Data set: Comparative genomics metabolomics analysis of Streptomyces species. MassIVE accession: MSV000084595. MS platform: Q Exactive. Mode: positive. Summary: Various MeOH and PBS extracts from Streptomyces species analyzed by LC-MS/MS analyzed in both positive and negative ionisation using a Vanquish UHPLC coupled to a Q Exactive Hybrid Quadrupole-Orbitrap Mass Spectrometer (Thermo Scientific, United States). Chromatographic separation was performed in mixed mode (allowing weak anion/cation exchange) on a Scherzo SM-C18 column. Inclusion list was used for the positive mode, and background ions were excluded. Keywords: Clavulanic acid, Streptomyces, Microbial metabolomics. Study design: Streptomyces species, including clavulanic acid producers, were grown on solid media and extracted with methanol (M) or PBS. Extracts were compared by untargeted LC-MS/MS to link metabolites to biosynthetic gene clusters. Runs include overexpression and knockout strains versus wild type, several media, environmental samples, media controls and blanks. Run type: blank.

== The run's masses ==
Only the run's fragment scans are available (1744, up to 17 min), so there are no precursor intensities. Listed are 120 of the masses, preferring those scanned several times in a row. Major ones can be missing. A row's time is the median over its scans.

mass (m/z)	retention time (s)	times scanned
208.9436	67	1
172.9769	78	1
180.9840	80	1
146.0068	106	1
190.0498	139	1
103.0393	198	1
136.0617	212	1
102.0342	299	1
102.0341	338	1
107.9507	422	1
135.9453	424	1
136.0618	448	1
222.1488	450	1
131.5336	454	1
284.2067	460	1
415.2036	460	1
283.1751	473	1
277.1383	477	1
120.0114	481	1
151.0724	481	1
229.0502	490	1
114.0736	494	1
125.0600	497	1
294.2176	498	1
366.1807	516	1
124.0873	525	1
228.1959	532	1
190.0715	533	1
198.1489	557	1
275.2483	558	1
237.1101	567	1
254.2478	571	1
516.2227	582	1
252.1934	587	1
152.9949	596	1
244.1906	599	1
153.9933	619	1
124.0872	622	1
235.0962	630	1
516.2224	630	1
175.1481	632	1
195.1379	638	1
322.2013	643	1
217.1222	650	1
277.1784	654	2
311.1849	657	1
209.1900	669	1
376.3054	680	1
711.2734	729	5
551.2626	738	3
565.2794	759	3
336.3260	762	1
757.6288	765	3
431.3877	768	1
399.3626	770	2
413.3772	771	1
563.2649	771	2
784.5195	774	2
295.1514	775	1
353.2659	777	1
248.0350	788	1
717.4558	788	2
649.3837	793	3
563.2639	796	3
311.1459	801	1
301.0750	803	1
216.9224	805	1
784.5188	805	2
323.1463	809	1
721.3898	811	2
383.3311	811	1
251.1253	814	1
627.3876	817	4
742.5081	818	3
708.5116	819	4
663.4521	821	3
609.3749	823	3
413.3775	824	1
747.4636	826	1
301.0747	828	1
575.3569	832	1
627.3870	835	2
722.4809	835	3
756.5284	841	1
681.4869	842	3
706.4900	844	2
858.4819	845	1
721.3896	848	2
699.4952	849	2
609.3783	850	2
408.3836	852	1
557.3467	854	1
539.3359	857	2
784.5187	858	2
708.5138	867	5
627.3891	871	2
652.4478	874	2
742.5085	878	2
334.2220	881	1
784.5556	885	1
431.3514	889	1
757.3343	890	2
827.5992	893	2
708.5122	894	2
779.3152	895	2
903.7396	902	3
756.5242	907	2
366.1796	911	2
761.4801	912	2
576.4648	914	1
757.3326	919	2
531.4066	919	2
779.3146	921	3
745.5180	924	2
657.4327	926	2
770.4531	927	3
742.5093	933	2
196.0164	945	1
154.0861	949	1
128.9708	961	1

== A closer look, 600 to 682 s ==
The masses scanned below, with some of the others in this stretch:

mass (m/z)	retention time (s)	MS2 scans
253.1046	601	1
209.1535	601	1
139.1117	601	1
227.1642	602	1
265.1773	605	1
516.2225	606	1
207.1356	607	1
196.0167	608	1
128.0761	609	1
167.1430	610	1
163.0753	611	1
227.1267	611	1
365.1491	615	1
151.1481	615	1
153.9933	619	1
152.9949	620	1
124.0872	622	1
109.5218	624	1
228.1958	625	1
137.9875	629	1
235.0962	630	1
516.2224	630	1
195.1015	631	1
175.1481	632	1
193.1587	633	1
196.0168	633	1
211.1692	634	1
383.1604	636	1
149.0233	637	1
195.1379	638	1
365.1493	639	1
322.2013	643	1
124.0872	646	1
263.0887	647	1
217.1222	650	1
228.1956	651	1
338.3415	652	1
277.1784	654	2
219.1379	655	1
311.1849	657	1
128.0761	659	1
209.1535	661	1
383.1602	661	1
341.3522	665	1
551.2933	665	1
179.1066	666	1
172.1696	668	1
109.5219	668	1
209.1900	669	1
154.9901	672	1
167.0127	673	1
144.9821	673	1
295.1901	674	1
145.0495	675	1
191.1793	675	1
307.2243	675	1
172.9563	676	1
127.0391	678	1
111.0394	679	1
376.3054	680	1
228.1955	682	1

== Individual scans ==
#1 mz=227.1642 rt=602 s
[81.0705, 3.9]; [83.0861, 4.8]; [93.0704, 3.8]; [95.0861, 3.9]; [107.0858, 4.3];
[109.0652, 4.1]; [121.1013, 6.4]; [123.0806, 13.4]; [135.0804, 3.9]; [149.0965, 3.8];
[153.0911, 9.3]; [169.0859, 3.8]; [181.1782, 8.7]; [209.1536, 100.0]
Composition C13H23O3+; not identified further.
Peak assignments: 83.0861 C6H11+; 107.0858 C8H11+; 109.0652 C7H9O+; 121.1013 C9H13+; 123.0806 C8H11O+; 153.0911 C9H13O2+ (loss of C4H10O); 209.1536 C13H21O2+ (loss of H2O)

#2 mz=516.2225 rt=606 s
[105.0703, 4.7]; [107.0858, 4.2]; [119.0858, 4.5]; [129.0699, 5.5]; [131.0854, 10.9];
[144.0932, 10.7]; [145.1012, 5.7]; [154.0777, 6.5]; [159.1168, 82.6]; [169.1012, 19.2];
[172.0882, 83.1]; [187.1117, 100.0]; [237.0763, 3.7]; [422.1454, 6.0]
Ranked ion formulas (unconfirmed): C27H34NO9+ 0.89. If C27H34NO9+: assigned product ions: 422.1454 C20H24NO9+, 187.1117 C13H15O+, 169.1012 C13H13+, 159.1168 C12H15+, 145.1012 C11H13+, 131.0854 C10H11+, 129.0699 C10H9+, 119.0858 C9H11+, 107.0858 C8H11+, 105.0703 C8H9+.

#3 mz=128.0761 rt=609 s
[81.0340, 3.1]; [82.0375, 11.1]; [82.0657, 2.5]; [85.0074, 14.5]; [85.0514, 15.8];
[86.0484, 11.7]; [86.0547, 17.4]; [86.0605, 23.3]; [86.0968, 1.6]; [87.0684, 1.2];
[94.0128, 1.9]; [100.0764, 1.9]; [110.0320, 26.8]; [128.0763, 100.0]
Unassigned.

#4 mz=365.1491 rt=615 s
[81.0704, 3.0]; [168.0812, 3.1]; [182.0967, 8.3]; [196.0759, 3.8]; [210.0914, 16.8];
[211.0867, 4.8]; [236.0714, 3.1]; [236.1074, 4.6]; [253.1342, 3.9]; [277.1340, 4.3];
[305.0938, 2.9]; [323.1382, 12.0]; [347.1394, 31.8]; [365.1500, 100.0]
Ion C21H21N2O4+, likely [M+H]+ of C21H20N2O4; structure open.
Peak assignments: 81.0704 C6H9+; 168.0812 C12H10N+; 182.0967 C13H12N+; 196.0759 C13H10NO+; 210.0914 C14H12NO+; 211.0867 C13H11N2O+; 236.0714 C15H10NO2+; 236.1074 C16H14NO+; 253.1342 C16H17N2O+; 277.1340 C18H17N2O+ (loss of C3H4O3); 347.1394 C21H19N2O3+ (loss of H2O); 365.1500 C21H21N2O4+ (precursor)

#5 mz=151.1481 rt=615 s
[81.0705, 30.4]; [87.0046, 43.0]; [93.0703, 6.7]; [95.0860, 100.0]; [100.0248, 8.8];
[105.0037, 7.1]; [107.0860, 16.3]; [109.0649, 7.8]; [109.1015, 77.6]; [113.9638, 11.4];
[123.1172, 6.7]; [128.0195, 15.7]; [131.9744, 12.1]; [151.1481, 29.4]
Composition C11H19+; not identified further.
Peak assignments: 81.0705 C6H9+ (loss of C5H10); 93.0703 C7H9+ (loss of C4H10); 95.0860 C7H11+ (loss of C4H8); 107.0860 C8H11+ (loss of C3H8); 109.1015 C8H13+ (loss of C3H6); 123.1172 C9H15+ (loss of C2H4); 151.1481 C11H19+ (precursor)

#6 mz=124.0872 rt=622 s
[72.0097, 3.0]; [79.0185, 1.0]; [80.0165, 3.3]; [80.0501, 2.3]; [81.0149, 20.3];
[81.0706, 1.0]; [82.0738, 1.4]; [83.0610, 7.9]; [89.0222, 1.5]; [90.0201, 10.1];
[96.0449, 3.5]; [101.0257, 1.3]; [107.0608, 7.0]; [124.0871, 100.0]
Composition C6H10N3+; not identified further.

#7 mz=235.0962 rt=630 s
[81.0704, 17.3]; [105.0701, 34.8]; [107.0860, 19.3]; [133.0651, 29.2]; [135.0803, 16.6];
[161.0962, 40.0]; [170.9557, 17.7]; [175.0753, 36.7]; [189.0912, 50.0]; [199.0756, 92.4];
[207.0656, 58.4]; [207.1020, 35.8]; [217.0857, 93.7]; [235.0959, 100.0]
Composition C13H15O4+; not identified further.
Peak assignments: 81.0704 C6H9+; 105.0701 C8H9+; 107.0860 C8H11+; 133.0651 C9H9O+; 135.0803 C9H11O+; 161.0962 C11H13O+ (loss of C2H2O3); 175.0753 C11H11O2+ (loss of C2H4O2); 189.0912 C12H13O2+ (loss of CH2O2); 199.0756 C13H11O2+ (loss of 2 H2O); 207.0656 C11H11O4+ (loss of C2H4); 207.1020 C12H15O3+ (loss of CO); 217.0857 C13H13O3+ (loss of H2O); 235.0959 C13H15O4+ (precursor)

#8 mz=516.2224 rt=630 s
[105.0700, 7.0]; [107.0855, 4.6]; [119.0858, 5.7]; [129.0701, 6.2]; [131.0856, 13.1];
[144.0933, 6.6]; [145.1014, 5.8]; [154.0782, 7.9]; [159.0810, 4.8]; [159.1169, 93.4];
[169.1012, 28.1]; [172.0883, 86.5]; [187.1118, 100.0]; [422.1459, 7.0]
Ranked ion formulas (unconfirmed): C27H34NO9+ 0.90. If C27H34NO9+: assigned product ions: 422.1459 C20H24NO9+, 187.1118 C13H15O+, 169.1012 C13H13+, 159.1169 C12H15+, 159.0810 C11H11O+, 145.1014 C11H13+, 131.0856 C10H11+, 129.0701 C10H9+, 119.0858 C9H11+, 107.0855 C8H11+, 105.0700 C8H9+.

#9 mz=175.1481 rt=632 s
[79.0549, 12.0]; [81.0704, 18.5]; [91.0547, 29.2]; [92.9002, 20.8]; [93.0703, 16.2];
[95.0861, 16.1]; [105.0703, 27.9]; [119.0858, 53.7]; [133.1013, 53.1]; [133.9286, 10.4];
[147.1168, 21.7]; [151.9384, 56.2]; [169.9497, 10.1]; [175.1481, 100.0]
Composition C13H19+; not identified further.
Peak assignments: 79.0549 C6H7+ (loss of C7H12); 81.0704 C6H9+ (loss of C7H10); 91.0547 C7H7+ (loss of C6H12); 93.0703 C7H9+ (loss of C6H10); 95.0861 C7H11+ (loss of C6H8); 105.0703 C8H9+ (loss of C5H10); 119.0858 C9H11+ (loss of C4H8); 133.1013 C10H13+ (loss of C3H6); 147.1168 C11H15+ (loss of C2H4); 175.1481 C13H19+ (precursor)

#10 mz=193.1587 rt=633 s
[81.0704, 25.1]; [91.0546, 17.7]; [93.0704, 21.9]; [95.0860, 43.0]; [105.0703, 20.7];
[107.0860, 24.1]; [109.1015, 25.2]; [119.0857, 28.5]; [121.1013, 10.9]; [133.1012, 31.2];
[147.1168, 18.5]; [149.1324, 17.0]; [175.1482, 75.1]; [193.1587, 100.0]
Composition C13H21O+; not identified further.
Peak assignments: 81.0704 C6H9+; 91.0546 C7H7+; 93.0704 C7H9+; 95.0860 C7H11+ (loss of C6H10O); 105.0703 C8H9+ (loss of C5H12O); 107.0860 C8H11+ (loss of C5H10O); 109.1015 C8H13+ (loss of C5H8O); 119.0857 C9H11+ (loss of C4H10O); 121.1013 C9H13+ (loss of C4H8O); 133.1012 C10H13+ (loss of C3H8O); 147.1168 C11H15+ (loss of C2H6O); 149.1324 C11H17+ (loss of C2H4O); 175.1482 C13H19+ (loss of H2O); 193.1587 C13H21O+ (precursor)

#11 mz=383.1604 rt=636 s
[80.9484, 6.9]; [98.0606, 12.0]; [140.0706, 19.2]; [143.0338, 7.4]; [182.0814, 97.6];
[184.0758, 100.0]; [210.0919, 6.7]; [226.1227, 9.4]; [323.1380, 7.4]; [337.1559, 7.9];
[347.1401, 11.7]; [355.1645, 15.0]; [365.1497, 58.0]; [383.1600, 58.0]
Formula C21H22N2O5 ([M+H]+), rings plus double bonds: 12. No structure assigned.
Peak assignments: 98.0606 C5H8NO+; 140.0706 C7H10NO2+; 143.0338 C6H7O4+; 182.0814 C9H12NO3+; 184.0758 C12H10NO+; 210.0919 C14H12NO+; 226.1227 C15H16NO+; 337.1559 C20H21N2O3+ (loss of CH2O2); 347.1401 C21H19N2O3+ (loss of 2 H2O); 365.1497 C21H21N2O4+ (loss of H2O); 383.1600 C21H23N2O5+ (precursor)

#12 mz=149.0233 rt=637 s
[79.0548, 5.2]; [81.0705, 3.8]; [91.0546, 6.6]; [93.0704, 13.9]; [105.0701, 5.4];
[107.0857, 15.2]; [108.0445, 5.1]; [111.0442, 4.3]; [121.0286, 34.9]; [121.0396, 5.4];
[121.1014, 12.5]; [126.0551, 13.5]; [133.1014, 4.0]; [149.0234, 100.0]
Composition C8H5O3+; not identified further.

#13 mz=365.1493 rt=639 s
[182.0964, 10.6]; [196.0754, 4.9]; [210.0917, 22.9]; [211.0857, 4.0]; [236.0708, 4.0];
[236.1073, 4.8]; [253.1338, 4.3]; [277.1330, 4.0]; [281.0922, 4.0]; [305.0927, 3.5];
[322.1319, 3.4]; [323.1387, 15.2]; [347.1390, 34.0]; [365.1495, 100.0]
Composition C21H21N2O4+; not identified further.
Peak assignments: 182.0964 C13H12N+; 196.0754 C13H10NO+; 210.0917 C14H12NO+; 236.0708 C15H10NO2+; 236.1073 C16H14NO+; 253.1338 C16H17N2O+; 281.0922 C16H13N2O3+ (loss of C5H8O); 305.0927 C18H13N2O3+ (loss of C3H8O); 323.1387 C19H19N2O3+ (loss of C2H2O); 347.1390 C21H19N2O3+ (loss of H2O); 365.1495 C21H21N2O4+ (precursor)

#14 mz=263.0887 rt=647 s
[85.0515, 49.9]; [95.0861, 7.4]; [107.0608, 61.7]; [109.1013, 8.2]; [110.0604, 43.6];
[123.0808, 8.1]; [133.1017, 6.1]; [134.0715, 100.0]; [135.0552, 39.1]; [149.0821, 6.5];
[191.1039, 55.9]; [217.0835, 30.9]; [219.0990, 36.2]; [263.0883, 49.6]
Ion formula probably C12H16NaO5+. Another ion of the same compound would help confirm this.
Peak assignments: 95.0861 C7H11+; 109.1013 C8H13+; 123.0808 C8H11O+; 133.1017 C10H13+; 149.0821 C6H13O4+; 191.1039 C10H16NaO2+ (loss of C2O3); 217.0835 C11H14NaO3+ (loss of CH2O2); 219.0990 C11H16NaO3+ (loss of CO2); 263.0883 C12H16NaO5+ (precursor)

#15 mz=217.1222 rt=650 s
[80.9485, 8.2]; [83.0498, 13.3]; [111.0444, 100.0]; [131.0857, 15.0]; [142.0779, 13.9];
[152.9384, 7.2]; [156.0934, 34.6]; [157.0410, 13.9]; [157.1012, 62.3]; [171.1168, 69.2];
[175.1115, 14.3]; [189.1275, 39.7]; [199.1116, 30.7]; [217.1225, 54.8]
Composition C14H17O2+; not identified further.
Peak assignments: 83.0498 C5H7O+; 111.0444 C6H7O2+; 131.0857 C10H11+ (loss of C4H6O2); 142.0779 C11H10+•; 156.0934 C12H12+•; 157.1012 C12H13+ (loss of C2H4O2); 171.1168 C13H15+ (loss of CH2O2); 175.1115 C12H15O+ (loss of C2H2O); 189.1275 C13H17O+ (loss of CO); 199.1116 C14H15O+ (loss of H2O); 217.1225 C14H17O2+ (precursor)

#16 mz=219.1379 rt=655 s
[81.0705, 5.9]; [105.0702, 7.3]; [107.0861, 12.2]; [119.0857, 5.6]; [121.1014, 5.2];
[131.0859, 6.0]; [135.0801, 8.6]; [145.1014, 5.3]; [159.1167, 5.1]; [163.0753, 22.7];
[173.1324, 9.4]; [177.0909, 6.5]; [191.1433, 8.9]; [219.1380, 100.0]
Composition C14H19O2+; not identified further.
Peak assignments: 81.0705 C6H9+; 105.0702 C8H9+; 107.0861 C8H11+; 119.0857 C9H11+; 121.1014 C9H13+ (loss of C5H6O2); 131.0859 C10H11+ (loss of C4H8O2); 135.0801 C9H11O+ (loss of C5H8O); 145.1014 C11H13+ (loss of C3H6O2); 159.1167 C12H15+ (loss of C2H4O2); 163.0753 C10H11O2+ (loss of C4H8); 173.1324 C13H17+ (loss of CH2O2); 177.0909 C11H13O2+ (loss of C3H6); 191.1433 C13H19O+ (loss of CO); 219.1380 C14H19O2+ (precursor)

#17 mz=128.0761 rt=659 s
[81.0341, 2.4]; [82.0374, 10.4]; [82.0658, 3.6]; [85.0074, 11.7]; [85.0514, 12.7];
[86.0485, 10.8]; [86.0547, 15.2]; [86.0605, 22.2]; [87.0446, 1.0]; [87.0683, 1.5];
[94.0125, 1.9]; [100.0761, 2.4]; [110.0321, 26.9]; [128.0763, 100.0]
Unassigned.

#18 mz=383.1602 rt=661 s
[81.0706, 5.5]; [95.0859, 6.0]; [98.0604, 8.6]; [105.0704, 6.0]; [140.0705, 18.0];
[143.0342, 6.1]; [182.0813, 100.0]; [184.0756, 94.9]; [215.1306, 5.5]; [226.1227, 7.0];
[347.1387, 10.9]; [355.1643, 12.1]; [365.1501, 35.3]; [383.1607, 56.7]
Formula only (level 4): C21H22N2O5, [M+H]+.
Peak assignments: 81.0706 C6H9+; 95.0859 C7H11+; 98.0604 C5H8NO+; 105.0704 C8H9+; 140.0705 C7H10NO2+; 143.0342 C6H7O4+; 182.0813 C9H12NO3+; 184.0756 C12H10NO+; 226.1227 C15H16NO+; 365.1501 C21H21N2O4+ (loss of H2O); 383.1607 C21H23N2O5+ (precursor)

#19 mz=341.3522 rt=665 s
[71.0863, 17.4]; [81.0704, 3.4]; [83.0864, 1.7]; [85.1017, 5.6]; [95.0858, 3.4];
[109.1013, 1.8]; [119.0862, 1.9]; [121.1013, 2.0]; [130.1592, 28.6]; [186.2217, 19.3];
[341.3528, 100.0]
Likely 1-dodecyl-3-octylurea, CCCCCCCCCCCCNC(=O)NCCCCCCCC or a close isomer (C21H44N2O, [M+H]+).
Peak assignments: 71.0863 C5H11+; 81.0704 C6H9+; 83.0864 C6H11+; 85.1017 C6H13+; 95.0858 C7H11+; 109.1013 C8H13+; 119.0862 C9H11+; 121.1013 C9H13+; 130.1592 C8H20N+; 186.2217 C12H28N+; 341.3528 C21H45N2O+ (precursor)

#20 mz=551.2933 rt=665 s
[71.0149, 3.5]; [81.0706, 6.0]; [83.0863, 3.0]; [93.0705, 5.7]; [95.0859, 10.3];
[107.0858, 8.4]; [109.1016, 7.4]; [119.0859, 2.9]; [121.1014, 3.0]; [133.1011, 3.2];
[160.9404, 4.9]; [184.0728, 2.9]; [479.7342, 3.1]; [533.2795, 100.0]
By mass alone: 109.1016 C8H13+, 107.0858 C8H11+, 95.0859 C7H11+, 93.0705 C7H9+.

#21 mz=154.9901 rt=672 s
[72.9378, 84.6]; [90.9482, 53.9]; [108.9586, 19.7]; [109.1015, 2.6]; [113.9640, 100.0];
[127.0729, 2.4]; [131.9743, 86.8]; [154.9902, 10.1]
Likely inorganic or metal-containing ion.

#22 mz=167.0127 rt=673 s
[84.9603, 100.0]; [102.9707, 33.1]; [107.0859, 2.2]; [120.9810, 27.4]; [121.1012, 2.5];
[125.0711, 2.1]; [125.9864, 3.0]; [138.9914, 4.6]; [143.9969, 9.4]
Likely inorganic or metal-containing ion.

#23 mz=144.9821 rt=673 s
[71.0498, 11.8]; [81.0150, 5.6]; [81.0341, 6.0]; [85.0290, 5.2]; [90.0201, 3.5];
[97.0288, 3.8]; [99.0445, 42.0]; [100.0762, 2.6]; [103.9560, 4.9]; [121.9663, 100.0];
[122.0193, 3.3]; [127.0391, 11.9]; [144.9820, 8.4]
Likely inorganic or metal-containing ion. A better scan would help confirm this.

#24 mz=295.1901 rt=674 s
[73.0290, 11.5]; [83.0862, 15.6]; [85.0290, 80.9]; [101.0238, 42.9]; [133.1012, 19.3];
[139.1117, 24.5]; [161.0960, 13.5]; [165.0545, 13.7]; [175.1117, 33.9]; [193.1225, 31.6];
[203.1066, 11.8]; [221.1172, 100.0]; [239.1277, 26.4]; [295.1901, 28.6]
Ion C17H27O4+, likely [M+H]+ of C17H26O4; structure open.
Peak assignments: 73.0290 C3H5O2+; 83.0862 C6H11+; 85.0290 C4H5O2+; 101.0238 C4H5O3+; 133.1012 C10H13+; 139.1117 C9H15O+; 161.0960 C11H13O+; 165.0545 C9H9O3+; 175.1117 C12H15O+; 193.1225 C12H17O2+; 221.1172 C13H17O3+ (loss of C4H10O); 239.1277 C13H19O4+ (loss of C4H8); 295.1901 C17H27O4+ (precursor)

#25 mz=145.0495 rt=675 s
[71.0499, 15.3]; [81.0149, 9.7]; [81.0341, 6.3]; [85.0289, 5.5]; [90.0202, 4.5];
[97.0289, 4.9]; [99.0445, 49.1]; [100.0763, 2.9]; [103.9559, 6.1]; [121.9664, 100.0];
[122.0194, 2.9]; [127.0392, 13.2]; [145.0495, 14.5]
Composition C6H9O4+; not identified further. Much of the strong signal is not assigned to this ion.

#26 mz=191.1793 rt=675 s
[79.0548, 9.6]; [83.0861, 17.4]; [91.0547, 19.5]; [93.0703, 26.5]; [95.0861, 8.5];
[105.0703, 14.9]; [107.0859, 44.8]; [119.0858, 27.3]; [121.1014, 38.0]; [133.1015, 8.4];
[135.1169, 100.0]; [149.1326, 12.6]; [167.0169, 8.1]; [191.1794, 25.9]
Composition C14H23+; not identified further.
Peak assignments: 79.0548 C6H7+; 83.0861 C6H11+; 91.0547 C7H7+; 93.0703 C7H9+ (loss of C7H14); 95.0861 C7H11+ (loss of C7H12); 105.0703 C8H9+ (loss of C6H14); 107.0859 C8H11+ (loss of C6H12); 119.0858 C9H11+ (loss of C5H12); 121.1014 C9H13+ (loss of C5H10); 133.1015 C10H13+ (loss of C4H10); 135.1169 C10H15+ (loss of C4H8); 149.1326 C11H17+ (loss of C3H6); 191.1794 C14H23+ (precursor)

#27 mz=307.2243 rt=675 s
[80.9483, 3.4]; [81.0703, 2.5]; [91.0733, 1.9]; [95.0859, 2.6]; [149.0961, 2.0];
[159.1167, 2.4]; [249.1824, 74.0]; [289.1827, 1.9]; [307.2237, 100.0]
Ion C17H32NaO3+, likely [M+Na]+ of C17H32O3; structure open.
Peak assignments: 249.1824 C14H26NaO2+ (loss of C3H6O); 307.2237 C17H32NaO3+ (precursor)

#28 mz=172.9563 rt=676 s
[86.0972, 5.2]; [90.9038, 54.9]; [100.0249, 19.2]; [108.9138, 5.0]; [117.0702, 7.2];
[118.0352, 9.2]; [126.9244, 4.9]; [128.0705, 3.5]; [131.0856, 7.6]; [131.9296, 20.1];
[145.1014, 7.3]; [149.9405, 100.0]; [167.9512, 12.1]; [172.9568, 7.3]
Likely inorganic or metal-containing ion.

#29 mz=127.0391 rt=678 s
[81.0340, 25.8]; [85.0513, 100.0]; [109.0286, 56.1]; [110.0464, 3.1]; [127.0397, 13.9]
Composition C6H7O3+; not identified further.

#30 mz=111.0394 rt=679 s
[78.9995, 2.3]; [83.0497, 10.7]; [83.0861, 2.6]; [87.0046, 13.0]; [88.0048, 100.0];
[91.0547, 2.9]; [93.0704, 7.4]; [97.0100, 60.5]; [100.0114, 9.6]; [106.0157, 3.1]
Not annotated.

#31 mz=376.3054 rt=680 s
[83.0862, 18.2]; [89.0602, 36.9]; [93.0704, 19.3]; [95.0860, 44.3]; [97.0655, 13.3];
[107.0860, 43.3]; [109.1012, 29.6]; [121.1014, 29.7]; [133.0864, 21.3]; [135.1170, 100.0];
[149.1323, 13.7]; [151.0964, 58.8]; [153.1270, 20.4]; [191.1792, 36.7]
Ion C20H42NO5+, likely [M+NH4]+ of C20H38O5; structure open.
Peak assignments: 83.0862 C6H11+; 93.0704 C7H9+; 95.0860 C7H11+; 97.0655 C6H9O+; 107.0860 C8H11+; 109.1012 C8H13+; 121.1014 C9H13+; 135.1170 C10H15+; 149.1323 C11H17+; 151.0964 C6H15O4+; 153.1270 C10H17O+; 191.1792 C14H23+

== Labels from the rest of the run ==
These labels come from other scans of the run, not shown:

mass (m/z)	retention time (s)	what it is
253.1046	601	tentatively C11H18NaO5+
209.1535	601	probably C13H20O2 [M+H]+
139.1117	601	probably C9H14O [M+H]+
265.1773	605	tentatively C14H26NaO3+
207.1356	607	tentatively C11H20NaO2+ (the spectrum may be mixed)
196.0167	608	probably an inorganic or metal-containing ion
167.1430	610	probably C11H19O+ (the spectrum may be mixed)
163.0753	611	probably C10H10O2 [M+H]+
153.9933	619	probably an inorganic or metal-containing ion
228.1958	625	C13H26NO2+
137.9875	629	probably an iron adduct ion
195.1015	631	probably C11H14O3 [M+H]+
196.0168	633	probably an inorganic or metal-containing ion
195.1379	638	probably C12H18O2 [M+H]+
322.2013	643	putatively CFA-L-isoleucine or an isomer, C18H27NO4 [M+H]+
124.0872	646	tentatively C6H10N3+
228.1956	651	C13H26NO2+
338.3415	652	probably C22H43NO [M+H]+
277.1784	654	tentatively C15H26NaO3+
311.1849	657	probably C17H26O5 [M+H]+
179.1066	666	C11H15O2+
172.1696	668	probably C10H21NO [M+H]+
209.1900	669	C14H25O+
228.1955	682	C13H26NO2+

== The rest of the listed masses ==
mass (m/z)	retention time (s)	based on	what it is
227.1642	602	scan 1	C13H23O3+
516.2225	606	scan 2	unlabelled
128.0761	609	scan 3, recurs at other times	unlabelled (perhaps background, or a peak's tail)
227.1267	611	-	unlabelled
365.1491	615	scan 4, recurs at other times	probably C21H20N2O4 [M+H]+ (perhaps background, or a peak's tail)
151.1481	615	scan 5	C11H19+
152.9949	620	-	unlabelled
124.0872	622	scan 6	probably C6H10N3+
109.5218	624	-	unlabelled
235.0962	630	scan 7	C13H15O4+
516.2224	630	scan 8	unlabelled
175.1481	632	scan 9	C13H19+
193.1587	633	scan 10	C13H21O+
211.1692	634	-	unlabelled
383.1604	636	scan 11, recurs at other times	probably C21H22N2O5 [M+H]+ (perhaps background, or a peak's tail)
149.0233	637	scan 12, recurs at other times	probably C8H5O3+ (perhaps background, or a peak's tail)
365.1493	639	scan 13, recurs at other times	C21H21N2O4+ (perhaps background, or a peak's tail)
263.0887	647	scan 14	tentatively C12H16NaO5+
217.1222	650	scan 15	C14H17O2+
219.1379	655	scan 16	C14H19O2+
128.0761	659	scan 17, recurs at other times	unlabelled (perhaps background, or a peak's tail)
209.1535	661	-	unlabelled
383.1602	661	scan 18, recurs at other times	probably C21H22N2O5 [M+H]+ (perhaps background, or a peak's tail)
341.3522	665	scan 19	likely 1-dodecyl-3-octylurea or an isomer, C21H44N2O [M+H]+, usually a lab contaminant
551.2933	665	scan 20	unlabelled
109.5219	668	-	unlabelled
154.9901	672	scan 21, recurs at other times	probably an inorganic or metal-containing ion (perhaps background, or a peak's tail)
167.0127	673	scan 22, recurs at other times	probably an inorganic or metal-containing ion (perhaps background, or a peak's tail)
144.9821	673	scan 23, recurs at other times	probably an inorganic or metal-containing ion (perhaps background, or a peak's tail)
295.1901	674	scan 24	probably C17H26O4 [M+H]+
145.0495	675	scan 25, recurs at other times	probably C6H9O4+ (the spectrum may be mixed) (perhaps background, or a peak's tail)
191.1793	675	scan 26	C14H23+
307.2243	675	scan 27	probably C17H32O3 [M+Na]+
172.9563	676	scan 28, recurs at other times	probably an inorganic or metal-containing ion (perhaps background, or a peak's tail)
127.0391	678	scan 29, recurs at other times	probably C6H7O3+ (perhaps background, or a peak's tail)
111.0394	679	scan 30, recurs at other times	unlabelled (perhaps background, or a peak's tail)
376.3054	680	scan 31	probably C20H38O5 [M+NH4]+